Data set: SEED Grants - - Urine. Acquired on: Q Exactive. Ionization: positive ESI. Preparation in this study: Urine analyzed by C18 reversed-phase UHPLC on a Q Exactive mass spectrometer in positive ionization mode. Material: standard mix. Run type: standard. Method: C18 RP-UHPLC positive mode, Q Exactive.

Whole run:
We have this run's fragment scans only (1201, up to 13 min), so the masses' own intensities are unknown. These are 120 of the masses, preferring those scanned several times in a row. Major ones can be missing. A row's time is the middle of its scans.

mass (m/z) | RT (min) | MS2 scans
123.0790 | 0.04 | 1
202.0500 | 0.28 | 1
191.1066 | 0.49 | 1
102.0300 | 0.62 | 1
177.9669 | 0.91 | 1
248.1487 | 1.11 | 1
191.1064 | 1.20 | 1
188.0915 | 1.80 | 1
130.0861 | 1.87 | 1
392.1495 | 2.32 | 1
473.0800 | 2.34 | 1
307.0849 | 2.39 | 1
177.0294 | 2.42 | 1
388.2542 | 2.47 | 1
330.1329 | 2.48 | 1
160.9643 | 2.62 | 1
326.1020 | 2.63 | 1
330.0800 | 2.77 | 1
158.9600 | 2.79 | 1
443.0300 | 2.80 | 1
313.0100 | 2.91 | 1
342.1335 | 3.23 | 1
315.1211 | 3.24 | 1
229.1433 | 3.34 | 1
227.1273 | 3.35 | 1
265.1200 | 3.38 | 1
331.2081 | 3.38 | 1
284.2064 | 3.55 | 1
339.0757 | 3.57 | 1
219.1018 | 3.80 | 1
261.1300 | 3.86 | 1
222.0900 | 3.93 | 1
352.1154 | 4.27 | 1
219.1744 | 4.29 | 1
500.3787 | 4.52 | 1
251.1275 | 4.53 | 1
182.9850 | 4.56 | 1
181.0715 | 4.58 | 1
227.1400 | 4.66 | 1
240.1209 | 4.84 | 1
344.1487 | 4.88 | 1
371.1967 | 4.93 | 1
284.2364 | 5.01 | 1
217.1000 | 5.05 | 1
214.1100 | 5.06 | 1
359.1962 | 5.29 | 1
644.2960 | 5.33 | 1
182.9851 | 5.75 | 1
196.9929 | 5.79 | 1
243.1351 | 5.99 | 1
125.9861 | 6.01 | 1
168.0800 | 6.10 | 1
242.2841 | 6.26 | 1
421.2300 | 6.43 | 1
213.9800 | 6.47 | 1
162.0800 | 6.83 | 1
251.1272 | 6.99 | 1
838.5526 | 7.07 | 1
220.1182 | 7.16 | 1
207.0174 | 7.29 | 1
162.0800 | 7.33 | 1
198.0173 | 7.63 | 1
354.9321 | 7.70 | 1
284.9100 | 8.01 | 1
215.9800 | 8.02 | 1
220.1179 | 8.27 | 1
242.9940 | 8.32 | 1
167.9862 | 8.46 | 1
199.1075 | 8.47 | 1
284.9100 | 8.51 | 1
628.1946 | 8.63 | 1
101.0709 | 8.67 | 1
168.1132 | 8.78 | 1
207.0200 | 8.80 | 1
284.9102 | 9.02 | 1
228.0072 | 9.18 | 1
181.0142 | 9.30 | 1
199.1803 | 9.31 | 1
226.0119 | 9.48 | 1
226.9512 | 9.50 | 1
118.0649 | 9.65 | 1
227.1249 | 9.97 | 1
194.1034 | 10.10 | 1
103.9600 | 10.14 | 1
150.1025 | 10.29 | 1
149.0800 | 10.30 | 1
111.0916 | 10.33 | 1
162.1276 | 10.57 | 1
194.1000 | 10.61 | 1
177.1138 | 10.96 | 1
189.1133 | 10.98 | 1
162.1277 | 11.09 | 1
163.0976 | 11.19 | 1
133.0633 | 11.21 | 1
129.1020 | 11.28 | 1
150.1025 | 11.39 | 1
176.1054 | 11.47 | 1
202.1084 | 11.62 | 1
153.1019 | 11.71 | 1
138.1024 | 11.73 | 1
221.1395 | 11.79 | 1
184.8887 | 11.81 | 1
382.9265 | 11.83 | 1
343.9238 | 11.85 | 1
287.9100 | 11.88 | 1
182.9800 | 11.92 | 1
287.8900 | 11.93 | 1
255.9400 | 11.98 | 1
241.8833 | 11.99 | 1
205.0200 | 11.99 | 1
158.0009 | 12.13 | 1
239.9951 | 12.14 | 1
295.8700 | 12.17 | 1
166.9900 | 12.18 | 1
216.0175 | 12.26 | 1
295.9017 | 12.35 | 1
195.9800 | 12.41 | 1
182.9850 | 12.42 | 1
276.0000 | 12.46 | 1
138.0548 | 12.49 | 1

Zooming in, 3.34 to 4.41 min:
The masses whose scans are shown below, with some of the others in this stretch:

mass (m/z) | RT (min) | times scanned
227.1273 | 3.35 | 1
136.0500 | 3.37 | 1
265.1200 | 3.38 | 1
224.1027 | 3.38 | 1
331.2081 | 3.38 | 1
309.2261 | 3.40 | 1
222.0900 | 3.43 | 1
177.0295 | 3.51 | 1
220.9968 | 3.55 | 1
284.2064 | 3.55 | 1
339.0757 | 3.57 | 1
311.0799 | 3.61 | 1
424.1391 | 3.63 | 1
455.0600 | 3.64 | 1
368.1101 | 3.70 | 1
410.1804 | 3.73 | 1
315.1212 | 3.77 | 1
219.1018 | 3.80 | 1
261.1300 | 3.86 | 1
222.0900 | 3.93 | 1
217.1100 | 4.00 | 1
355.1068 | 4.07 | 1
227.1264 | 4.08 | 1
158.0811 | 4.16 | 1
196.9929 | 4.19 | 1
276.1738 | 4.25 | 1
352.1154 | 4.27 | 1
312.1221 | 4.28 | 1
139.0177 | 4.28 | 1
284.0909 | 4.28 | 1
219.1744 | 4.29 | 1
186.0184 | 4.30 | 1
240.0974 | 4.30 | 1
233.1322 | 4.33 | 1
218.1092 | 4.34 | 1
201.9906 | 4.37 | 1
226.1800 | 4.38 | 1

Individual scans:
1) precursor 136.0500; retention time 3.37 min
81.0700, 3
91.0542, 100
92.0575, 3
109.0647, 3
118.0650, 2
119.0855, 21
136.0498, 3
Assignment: Fragments with one fitting formula: 91.0542 C7H7+. Commonly read as 91.0542 (benzyl or tropylium), though other structures fit.

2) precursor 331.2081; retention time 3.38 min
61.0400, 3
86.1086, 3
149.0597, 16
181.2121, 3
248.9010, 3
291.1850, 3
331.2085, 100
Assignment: Composition C15H32NaO6+; not identified further. Another ion of the same compound would help confirm this.

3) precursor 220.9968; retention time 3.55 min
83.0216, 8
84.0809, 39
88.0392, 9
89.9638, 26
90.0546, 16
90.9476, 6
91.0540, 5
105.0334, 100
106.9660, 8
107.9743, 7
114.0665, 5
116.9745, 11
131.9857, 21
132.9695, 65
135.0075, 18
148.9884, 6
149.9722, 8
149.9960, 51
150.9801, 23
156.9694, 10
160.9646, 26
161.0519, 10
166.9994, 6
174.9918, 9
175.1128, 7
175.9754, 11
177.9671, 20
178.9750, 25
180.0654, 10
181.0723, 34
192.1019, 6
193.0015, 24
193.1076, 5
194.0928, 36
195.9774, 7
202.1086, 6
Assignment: Neutral losses: CO to 193.0015, CH3NO to 175.9754. Fragments with one fitting formula: 88.0392 C3H6NO2+.

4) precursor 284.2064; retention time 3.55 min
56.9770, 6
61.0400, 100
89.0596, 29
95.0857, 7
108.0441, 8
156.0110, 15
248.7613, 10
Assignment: Fragments with one fitting formula: 95.0857 C7H11+.

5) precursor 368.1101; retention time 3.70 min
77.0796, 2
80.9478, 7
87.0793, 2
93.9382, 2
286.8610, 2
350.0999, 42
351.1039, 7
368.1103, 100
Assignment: Ion formula probably C18H19NNaO6+.

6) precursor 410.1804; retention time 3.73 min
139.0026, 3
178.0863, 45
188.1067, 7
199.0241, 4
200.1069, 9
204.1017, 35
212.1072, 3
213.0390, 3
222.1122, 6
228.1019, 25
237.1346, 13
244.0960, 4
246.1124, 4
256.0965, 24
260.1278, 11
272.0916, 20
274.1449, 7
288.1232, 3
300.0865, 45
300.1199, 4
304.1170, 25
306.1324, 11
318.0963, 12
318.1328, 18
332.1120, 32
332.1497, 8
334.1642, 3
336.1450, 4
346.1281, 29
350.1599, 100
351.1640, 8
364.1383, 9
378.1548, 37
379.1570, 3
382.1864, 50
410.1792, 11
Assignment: Likely formula C20H27NO8 ([M+H]+, ion C20H28NO8+).

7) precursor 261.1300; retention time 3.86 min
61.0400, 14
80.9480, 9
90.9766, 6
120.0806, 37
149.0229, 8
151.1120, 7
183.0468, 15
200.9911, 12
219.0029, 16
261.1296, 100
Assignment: Fragments with one fitting formula: 151.1120 C10H15O+.

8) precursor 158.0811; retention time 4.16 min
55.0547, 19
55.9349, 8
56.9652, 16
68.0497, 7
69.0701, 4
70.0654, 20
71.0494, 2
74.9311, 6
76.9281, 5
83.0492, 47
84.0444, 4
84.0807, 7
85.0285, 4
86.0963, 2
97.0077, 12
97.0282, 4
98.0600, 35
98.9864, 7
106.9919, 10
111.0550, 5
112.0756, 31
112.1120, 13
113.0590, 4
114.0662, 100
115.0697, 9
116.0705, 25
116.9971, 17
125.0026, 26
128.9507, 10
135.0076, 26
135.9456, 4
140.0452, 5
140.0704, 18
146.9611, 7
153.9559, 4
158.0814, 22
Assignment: Likely formula C7H11NO3 ([M+H]+, ion C7H12NO3+).

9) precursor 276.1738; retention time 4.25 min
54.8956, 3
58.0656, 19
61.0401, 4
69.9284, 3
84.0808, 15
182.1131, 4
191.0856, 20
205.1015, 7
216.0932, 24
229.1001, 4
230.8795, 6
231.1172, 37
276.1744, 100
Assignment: Likely cyclobenzaprine, CN(C)CCC=C1c2ccccc2C=Cc2ccccc21 (C20H21N, [M+H]+).
Ranked candidates for C20H21N [M+H]+:
cyclobenzaprine, CN(C)CCC=C1c2ccccc2C=Cc2ccccc21 0.72
none of these 0.28

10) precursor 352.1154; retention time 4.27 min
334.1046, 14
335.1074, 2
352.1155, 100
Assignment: Composition C18H19NNaO5+; not identified further. A better scan would help confirm this.

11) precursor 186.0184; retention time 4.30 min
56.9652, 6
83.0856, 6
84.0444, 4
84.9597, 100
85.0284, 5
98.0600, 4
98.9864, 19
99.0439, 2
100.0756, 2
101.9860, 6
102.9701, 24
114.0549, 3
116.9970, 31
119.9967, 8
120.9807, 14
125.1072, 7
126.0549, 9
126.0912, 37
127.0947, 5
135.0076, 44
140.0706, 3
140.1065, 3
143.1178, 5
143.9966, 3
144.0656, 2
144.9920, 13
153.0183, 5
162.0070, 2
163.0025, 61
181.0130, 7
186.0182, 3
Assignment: Not annotated.

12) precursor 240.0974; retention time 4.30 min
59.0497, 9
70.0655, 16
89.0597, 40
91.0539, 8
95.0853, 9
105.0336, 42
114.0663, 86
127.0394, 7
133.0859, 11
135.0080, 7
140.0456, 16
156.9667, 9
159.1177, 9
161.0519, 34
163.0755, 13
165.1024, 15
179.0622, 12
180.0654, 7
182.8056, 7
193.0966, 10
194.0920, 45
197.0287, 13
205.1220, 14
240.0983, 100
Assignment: Ion formula probably C10H14N3O4+.

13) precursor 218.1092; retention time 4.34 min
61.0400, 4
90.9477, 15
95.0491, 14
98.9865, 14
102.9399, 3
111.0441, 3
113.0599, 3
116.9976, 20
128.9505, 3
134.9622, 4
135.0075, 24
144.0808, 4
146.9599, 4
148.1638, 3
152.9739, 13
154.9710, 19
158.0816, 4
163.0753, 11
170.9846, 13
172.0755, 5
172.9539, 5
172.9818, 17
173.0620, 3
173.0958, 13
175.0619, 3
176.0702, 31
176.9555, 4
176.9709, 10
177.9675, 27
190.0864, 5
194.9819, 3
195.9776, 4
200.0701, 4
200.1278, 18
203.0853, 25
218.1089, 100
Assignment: Unassigned.

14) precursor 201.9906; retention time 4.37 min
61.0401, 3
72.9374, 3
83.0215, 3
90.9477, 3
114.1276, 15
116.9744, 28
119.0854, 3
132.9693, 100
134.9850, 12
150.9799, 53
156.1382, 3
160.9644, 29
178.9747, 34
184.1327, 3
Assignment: Reads as inorganic or metal-containing ion.

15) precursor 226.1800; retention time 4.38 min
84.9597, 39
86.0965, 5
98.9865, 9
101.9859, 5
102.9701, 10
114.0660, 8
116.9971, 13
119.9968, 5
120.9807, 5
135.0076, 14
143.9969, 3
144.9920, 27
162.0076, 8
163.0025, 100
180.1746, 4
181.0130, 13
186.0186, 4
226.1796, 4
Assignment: Ion formula probably C13H24NO2+. Another ion of the same compound would help confirm this. Some main peaks are unassigned, so the spectrum may be mixed.

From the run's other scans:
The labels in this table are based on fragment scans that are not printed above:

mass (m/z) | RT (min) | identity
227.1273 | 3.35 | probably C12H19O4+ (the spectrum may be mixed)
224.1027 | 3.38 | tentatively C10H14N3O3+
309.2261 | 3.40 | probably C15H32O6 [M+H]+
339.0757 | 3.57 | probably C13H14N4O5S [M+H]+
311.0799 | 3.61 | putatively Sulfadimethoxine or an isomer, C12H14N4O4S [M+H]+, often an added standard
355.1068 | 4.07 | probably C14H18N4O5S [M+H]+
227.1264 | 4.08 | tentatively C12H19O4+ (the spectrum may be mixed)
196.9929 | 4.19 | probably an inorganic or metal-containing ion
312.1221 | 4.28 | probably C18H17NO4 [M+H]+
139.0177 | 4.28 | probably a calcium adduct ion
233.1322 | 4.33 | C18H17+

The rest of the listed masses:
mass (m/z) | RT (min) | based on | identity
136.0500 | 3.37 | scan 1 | not assigned
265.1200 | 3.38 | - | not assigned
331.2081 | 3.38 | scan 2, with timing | probably [M+Na]+ of the molecule that gives 309.2261 (C15H32O6)
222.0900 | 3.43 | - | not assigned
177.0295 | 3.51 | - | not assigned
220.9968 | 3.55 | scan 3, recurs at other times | not assigned (perhaps background, or a peak's tail)
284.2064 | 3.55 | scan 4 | not assigned
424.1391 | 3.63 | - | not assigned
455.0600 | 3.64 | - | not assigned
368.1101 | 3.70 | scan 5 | tentatively C18H19NNaO6+
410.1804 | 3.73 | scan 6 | probably C20H27NO8 [M+H]+
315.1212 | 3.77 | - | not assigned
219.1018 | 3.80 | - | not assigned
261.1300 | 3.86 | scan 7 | not assigned
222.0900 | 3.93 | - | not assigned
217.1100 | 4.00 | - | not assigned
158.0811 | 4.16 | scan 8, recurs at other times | probably C7H11NO3 [M+H]+ (perhaps background, or a peak's tail)
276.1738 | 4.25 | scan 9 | likely cyclobenzaprine, C20H21N [M+H]+
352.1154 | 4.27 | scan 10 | probably C18H19NNaO5+
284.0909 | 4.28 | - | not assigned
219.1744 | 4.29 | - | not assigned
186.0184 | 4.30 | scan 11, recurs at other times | not assigned (perhaps background, or a peak's tail)
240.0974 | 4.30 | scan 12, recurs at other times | tentatively C10H14N3O4+ (perhaps background, or a peak's tail)
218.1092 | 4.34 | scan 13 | not assigned
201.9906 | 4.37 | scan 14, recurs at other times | probably an inorganic or metal-containing ion (perhaps background, or a peak's tail)
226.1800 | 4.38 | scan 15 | tentatively C13H24NO2+ (the spectrum may be mixed)

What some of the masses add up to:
- At 3.40 min, 2 masses probably come from one molecule, C15H32O6: 309.2261 [M+H]+ and 331.2081 [M+Na]+.